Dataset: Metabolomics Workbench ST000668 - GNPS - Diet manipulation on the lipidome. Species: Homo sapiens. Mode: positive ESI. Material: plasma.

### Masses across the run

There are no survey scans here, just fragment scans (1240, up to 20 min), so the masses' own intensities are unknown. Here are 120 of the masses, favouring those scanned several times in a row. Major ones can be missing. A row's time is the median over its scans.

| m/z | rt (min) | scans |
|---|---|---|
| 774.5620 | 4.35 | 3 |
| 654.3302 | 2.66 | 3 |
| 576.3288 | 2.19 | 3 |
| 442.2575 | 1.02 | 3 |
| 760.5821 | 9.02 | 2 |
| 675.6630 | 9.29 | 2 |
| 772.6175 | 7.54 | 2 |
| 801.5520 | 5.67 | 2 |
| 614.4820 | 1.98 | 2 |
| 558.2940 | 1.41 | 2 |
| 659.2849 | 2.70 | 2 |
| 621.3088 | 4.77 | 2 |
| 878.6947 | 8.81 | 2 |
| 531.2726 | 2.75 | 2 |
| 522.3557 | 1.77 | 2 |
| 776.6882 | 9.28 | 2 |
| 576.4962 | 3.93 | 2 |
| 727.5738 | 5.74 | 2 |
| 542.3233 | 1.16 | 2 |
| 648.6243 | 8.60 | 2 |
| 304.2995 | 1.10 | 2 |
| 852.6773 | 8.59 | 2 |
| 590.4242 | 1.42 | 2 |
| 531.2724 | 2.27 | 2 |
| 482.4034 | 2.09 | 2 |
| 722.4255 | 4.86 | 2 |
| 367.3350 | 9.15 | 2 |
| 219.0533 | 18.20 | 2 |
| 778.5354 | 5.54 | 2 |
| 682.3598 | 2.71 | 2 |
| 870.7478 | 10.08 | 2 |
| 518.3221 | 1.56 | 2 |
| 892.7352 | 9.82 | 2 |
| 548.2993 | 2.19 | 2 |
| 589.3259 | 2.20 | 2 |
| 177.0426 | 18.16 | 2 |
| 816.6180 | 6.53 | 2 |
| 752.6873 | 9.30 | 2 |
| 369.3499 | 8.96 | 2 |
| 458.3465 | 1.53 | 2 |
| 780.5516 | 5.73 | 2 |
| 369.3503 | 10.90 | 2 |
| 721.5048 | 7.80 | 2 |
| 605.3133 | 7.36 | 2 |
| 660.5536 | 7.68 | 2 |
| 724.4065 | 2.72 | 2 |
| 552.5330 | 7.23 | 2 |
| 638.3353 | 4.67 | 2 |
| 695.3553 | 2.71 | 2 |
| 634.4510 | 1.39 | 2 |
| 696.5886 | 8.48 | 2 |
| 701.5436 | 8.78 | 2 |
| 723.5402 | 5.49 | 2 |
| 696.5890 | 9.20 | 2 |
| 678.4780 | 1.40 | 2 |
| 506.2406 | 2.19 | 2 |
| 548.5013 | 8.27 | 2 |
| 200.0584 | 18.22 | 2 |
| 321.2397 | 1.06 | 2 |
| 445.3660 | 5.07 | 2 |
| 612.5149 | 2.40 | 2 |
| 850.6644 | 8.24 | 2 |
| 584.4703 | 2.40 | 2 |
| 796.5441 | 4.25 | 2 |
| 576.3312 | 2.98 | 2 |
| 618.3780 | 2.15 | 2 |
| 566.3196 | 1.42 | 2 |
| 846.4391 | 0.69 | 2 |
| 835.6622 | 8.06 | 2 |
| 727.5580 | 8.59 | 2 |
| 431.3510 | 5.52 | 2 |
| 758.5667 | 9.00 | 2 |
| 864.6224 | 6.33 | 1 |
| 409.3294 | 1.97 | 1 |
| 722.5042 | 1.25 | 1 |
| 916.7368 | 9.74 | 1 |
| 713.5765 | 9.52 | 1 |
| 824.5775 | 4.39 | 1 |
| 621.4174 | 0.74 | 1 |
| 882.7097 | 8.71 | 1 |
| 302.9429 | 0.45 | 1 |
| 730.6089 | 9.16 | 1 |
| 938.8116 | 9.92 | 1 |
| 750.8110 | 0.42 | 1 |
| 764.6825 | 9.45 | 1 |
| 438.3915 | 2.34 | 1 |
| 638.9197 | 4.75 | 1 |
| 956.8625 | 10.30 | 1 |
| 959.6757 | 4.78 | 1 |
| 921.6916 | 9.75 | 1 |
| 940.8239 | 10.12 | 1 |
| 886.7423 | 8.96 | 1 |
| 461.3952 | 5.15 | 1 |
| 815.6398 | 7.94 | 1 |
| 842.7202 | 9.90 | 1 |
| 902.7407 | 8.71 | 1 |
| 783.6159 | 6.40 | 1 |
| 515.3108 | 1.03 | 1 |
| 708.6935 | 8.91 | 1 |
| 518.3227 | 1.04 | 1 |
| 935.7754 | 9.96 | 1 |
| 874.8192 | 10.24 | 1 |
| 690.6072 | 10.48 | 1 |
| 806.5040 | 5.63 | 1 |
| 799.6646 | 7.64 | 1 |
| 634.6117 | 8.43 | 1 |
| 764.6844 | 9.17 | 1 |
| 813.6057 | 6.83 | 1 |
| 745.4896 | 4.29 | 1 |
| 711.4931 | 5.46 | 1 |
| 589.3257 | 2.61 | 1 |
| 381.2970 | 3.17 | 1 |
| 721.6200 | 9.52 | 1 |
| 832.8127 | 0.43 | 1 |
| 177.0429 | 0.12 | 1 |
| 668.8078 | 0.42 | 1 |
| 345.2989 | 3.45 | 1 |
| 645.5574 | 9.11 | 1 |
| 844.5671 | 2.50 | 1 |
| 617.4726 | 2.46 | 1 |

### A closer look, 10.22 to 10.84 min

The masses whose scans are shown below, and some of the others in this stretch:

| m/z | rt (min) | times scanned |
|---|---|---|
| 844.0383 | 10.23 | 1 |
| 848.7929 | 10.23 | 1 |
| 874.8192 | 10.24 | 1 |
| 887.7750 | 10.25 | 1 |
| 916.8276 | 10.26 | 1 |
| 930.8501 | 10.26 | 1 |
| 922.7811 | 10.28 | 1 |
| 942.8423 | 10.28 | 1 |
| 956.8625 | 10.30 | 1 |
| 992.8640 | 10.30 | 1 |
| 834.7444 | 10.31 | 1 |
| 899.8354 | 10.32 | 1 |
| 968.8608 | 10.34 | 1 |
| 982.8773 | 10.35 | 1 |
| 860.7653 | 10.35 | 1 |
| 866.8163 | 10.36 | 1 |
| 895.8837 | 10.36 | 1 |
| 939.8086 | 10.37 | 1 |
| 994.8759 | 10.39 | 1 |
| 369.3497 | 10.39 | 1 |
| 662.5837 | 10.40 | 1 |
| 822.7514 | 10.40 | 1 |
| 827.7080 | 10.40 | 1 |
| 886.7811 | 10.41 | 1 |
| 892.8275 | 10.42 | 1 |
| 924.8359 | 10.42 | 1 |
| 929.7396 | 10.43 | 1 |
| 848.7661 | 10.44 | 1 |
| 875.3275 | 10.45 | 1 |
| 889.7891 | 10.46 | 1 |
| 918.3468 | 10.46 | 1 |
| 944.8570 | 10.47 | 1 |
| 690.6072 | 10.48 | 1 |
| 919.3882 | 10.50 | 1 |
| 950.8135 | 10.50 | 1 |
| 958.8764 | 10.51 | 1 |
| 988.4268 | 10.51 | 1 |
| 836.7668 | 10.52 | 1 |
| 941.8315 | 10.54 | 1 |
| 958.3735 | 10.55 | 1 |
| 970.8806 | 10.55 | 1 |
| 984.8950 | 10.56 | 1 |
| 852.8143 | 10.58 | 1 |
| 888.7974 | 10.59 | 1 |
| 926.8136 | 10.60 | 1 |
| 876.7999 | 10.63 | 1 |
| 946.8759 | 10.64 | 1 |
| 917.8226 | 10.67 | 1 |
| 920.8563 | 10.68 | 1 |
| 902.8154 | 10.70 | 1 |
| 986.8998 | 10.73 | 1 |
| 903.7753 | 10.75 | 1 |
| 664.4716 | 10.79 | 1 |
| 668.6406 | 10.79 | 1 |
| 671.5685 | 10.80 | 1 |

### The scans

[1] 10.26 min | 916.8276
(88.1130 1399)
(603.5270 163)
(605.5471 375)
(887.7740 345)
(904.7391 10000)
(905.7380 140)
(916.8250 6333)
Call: Tentative composition C58H110NO6+. Much of the strong signal is not assigned to this ion.

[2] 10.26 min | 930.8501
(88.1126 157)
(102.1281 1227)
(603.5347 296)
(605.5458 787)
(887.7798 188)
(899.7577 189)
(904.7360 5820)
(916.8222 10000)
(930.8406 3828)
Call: The ion is C59H112NO6+. This scan alone may not settle the call. Much of the strong signal is not assigned to this ion.

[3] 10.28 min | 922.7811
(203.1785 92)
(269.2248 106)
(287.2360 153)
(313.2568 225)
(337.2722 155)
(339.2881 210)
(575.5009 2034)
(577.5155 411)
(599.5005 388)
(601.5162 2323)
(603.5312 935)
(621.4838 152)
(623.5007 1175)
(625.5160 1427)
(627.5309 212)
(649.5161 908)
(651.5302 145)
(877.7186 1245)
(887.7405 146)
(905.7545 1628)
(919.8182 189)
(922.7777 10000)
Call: The ion is C59H104NO6+. Estimated probability 1.00.
Assigned peaks:
- 269.2248 C20H29+
- 287.2360 C20H31O+
- 337.2722 C21H37O3+
- 339.2881 C21H39O3+
- 575.5009 C37H67O4+
- 577.5155 C37H69O4+
- 599.5005 C39H67O4+
- 601.5162 C39H69O4+
- 603.5312 C39H71O4+
- 621.4838 C41H65O4+
- 623.5007 C41H67O4+
- 625.5160 C41H69O4+
- 627.5309 C41H71O4+
- 649.5161 C43H69O4+
- 651.5302 C43H71O4+
- 887.7405 C59H99O5+
- 905.7545 C59H101O6+
- 922.7777 C59H104NO6+ precursor

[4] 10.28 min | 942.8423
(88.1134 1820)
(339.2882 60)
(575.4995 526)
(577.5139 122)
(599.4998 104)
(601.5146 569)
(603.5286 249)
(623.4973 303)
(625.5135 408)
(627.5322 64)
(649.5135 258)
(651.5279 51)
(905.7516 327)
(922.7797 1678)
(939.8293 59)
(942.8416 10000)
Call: The ion is C60H112NO6+.

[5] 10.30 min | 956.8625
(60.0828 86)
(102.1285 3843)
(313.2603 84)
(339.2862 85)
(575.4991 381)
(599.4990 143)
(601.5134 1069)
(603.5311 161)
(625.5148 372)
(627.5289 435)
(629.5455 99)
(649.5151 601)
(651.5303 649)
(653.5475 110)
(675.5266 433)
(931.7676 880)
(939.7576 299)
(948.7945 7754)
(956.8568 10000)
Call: The ion is C61H114NO6+.

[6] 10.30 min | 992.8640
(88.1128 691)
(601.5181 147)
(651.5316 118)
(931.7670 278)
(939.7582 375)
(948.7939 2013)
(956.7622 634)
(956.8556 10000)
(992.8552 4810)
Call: Tentative composition C64H114NO6+. This scan alone may not settle the call.

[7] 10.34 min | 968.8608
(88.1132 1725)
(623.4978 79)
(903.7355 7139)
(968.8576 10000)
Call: Tentative composition C62H114NO6+. This scan alone may not settle the call.

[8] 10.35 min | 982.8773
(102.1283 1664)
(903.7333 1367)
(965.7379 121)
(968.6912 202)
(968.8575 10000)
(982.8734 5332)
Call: Tentative composition C63H116NO6+. This scan alone may not settle the call. Estimated probability 0.89.
Assigned peaks:
- 968.8575 C62H114NO6+
- 982.8734 C63H116NO6+ precursor

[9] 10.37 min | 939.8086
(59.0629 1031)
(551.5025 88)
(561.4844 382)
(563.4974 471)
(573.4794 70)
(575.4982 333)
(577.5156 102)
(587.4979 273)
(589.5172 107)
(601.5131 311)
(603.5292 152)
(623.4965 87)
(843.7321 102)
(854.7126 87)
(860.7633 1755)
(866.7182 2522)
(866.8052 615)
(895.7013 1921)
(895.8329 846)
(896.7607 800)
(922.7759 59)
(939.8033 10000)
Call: Tentative composition C59H107N2O6+. Another ion of the same compound would help confirm this. Estimated probability 0.81.
Assigned peaks:
- 563.4974 C31H67N2O6+
- 843.7321 C56H95N2O3+
- 860.7633 C54H102NO6+
- 866.7182 C55H96NO6+
- 896.7607 C57H102NO6+
- 939.8033 C59H107N2O6+ precursor

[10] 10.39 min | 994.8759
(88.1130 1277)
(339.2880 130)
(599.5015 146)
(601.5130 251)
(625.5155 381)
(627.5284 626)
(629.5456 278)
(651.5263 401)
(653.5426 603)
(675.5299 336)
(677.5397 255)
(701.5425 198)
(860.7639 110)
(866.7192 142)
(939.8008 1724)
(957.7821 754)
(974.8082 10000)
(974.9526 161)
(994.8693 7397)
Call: Tentative composition C64H116NO6+. This scan alone may not settle the call. Much of the strong signal is not assigned to this ion.

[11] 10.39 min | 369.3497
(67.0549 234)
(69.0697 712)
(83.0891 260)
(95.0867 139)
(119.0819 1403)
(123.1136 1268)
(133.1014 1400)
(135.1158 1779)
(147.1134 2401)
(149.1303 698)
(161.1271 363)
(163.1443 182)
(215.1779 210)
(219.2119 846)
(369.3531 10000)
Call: The ion is C27H45+. May be an in-source fragment.

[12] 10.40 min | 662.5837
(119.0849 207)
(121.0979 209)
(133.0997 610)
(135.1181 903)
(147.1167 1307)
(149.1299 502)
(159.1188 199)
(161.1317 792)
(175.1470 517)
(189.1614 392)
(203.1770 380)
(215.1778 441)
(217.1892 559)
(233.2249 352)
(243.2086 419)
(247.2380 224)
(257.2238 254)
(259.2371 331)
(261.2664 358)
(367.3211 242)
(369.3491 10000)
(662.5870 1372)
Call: Level 3: CE 18:4 | C45H72O2 | [M+NH4]+.
Assigned peaks:
- 133.0997 C10H13+
- 147.1167 C11H15+
- 161.1317 C12H17+
- 175.1470 C13H19+
- 215.1778 C16H23+
- 243.2086 C18H27+
- 369.3491 C27H45+
- 662.5870 C45H76NO2+ precursor

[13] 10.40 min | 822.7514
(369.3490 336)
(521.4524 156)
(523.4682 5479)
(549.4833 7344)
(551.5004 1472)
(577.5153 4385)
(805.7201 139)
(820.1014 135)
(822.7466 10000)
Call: Level 3: TG 48:1 | C51H96O6 | [M+NH4]+.
Assigned peaks:
- 369.3490 C27H45+
- 523.4682 C33H63O4+
- 549.4833 C35H65O4+
- 551.5004 C35H67O4+
- 577.5153 C37H69O4+
- 822.7466 C51H100NO6+ precursor

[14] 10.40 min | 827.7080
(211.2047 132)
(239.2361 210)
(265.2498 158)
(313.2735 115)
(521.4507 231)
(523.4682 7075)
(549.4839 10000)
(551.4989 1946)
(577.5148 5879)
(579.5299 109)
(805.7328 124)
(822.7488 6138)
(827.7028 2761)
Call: Elutes with scan 13, and together they fit one molecule, C51H96O6, as [M+NH4]+ there and [M+Na]+ here. The ion is then C51H96NaO6+.

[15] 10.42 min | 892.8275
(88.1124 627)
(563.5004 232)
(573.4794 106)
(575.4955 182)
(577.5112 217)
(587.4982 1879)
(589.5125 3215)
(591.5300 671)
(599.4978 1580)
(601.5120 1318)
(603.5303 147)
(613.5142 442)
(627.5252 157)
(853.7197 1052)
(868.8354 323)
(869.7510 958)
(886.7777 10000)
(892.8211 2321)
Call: Tentative composition C56H110NO6+. This scan alone may not settle the call. Much of the strong signal is not assigned to this ion.

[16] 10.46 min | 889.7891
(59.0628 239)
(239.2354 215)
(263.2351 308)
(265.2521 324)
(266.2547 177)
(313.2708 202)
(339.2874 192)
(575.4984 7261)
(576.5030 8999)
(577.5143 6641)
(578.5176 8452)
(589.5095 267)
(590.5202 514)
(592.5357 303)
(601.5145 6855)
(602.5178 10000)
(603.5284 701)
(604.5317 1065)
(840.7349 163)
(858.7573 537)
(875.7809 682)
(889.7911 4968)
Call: Tentative composition C55H105N2O6+. Another ion of the same compound would help confirm this. Estimated probability 0.70.
Assigned peaks:
- 604.5317 C38H70NO4+
- 858.7573 C54H100NO6+
- 875.7809 C54H103N2O6+
- 889.7911 C55H105N2O6+ precursor

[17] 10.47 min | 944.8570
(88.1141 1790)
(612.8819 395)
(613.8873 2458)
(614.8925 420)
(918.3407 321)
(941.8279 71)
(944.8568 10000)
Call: The ion is C60H114NO6+. This scan alone may not settle the call.

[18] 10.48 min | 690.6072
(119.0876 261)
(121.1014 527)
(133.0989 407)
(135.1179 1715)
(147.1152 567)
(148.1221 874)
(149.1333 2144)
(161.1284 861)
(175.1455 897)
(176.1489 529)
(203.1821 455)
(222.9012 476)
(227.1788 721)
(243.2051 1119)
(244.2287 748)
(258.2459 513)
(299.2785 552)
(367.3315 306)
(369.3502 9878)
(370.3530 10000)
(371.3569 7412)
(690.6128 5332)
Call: Tentative composition C47H78NO2+. The selected precursor is its M+2 isotope peak.

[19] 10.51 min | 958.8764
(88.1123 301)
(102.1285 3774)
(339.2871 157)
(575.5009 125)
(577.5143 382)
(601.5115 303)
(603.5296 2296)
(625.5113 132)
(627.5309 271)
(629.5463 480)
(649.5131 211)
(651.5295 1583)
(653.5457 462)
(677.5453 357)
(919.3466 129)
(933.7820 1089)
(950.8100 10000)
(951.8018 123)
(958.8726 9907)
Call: Tentative composition C61H116NO6+.

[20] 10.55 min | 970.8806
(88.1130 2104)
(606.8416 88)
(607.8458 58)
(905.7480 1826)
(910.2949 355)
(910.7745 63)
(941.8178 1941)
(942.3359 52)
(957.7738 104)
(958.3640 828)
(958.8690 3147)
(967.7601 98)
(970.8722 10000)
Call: Tentative composition C62H116NO6+. This scan alone may not settle the call.

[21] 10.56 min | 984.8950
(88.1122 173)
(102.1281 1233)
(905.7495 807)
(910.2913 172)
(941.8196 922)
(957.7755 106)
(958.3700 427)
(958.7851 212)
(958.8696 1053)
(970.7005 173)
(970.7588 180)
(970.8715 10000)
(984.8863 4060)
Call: Tentative composition C63H118NO6+. Estimated probability 0.81.
Assigned peaks:
- 958.8696 C61H116NO6+
- 970.8715 C62H116NO6+
- 984.8863 C63H118NO6+ precursor

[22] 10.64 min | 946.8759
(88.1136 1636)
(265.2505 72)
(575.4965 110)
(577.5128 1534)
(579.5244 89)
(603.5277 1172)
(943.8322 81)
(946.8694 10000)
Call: Tentative composition C60H116NO6+. This scan alone may not settle the call.

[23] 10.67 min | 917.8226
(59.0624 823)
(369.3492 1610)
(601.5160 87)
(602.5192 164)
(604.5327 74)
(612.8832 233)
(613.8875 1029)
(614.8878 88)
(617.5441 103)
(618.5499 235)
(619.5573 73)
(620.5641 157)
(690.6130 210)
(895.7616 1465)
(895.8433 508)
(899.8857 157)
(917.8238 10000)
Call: Tentative composition C57H109N2O6+. Another ion of the same compound would help confirm this.

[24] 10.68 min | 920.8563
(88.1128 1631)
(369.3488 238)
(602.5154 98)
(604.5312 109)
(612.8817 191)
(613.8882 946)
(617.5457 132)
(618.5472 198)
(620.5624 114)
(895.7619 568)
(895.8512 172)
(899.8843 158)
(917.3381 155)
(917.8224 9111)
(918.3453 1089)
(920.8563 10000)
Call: Tentative composition C58H114NO6+. This scan alone may not settle the call.

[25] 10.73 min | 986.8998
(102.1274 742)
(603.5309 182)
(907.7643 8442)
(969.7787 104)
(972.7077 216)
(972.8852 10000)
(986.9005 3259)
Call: Tentative composition C63H120NO6+. This scan alone may not settle the call. Estimated probability 0.90.
Assigned peaks:
- 972.8852 C62H118NO6+
- 986.9005 C63H120NO6+ precursor

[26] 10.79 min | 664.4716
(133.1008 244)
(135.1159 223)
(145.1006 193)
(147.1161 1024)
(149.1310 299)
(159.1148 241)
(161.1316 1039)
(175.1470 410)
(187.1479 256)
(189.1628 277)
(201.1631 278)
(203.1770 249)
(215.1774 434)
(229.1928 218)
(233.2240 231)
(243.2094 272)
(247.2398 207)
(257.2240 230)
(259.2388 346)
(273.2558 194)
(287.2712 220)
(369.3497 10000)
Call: Fragments with one fitting formula: 161.1316 C12H17+, 147.1161 C11H15+. No formula scored well. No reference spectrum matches.

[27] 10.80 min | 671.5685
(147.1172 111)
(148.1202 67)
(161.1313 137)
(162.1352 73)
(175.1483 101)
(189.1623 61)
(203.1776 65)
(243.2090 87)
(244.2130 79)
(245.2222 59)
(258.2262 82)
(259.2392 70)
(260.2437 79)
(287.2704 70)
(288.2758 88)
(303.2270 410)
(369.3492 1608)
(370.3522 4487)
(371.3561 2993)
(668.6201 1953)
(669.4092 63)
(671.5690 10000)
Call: Tentative composition C47H75O2+. This scan alone may not settle the call.

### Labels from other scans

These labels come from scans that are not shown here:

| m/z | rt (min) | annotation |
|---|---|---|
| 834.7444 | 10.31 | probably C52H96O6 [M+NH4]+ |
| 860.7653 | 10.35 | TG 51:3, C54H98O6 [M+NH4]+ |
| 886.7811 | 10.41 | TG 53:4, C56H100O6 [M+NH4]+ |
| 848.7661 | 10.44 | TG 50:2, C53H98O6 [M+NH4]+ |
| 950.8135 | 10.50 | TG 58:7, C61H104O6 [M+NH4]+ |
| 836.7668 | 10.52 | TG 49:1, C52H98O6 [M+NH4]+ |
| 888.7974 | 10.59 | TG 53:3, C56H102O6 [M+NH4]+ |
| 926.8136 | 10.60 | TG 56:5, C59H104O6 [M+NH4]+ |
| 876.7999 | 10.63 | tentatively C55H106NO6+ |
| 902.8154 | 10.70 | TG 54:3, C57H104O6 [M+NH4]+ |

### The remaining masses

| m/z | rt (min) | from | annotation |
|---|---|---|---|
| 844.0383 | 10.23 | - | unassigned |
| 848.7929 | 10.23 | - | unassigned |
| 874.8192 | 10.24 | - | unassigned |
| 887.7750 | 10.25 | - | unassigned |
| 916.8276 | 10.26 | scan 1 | tentatively C58H110NO6+ (the spectrum may be mixed) |
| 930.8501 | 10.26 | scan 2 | probably C59H112NO6+ (the spectrum may be mixed) |
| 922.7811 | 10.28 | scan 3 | C59H104NO6+ |
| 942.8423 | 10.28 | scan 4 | probably C60H112NO6+ |
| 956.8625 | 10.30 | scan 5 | probably C61H114NO6+ |
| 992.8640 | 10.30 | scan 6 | tentatively C64H114NO6+ |
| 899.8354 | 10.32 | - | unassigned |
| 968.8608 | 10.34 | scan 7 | tentatively C62H114NO6+ |
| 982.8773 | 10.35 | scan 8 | tentatively C63H116NO6+ |
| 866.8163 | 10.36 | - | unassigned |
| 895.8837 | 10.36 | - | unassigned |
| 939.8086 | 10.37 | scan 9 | tentatively C59H107N2O6+ |
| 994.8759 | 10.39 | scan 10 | tentatively C64H116NO6+ (the spectrum may be mixed) |
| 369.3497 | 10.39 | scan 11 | probably C27H45+ |
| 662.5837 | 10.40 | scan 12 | CE 18:4, C45H72O2 [M+NH4]+ |
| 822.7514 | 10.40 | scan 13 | TG 48:1, C51H96O6 [M+NH4]+ |
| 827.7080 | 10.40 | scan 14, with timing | probably [M+Na]+ of the molecule that gives 822.7514 (TG 48:1) |
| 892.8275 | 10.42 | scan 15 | tentatively C56H110NO6+ (the spectrum may be mixed) |
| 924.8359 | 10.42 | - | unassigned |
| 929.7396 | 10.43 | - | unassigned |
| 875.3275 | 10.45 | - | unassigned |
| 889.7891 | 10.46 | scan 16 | tentatively C55H105N2O6+ |
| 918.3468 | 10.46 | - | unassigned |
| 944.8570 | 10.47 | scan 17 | probably C60H114NO6+ |
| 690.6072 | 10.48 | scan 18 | perhaps an isotope peak of C47H78NO2+ |
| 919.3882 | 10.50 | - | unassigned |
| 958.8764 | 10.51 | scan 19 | tentatively C61H116NO6+ |
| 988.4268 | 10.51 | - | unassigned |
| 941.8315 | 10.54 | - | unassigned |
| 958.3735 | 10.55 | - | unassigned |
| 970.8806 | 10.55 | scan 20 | tentatively C62H116NO6+ |
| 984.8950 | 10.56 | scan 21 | tentatively C63H118NO6+ |
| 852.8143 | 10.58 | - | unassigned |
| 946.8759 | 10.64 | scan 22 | tentatively C60H116NO6+ |
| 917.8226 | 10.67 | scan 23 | tentatively C57H109N2O6+ |
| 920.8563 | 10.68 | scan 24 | tentatively C58H114NO6+ |
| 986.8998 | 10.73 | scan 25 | tentatively C63H120NO6+ |
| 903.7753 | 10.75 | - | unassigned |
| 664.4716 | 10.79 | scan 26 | unassigned |
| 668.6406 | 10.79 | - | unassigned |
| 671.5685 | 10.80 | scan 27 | tentatively C47H75O2+ |

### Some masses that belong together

- At 10.40 min, 2 masses probably come from one molecule, TG 48:1 (C51H96O6): 822.7514 [M+NH4]+ and 827.7080 [M+Na]+.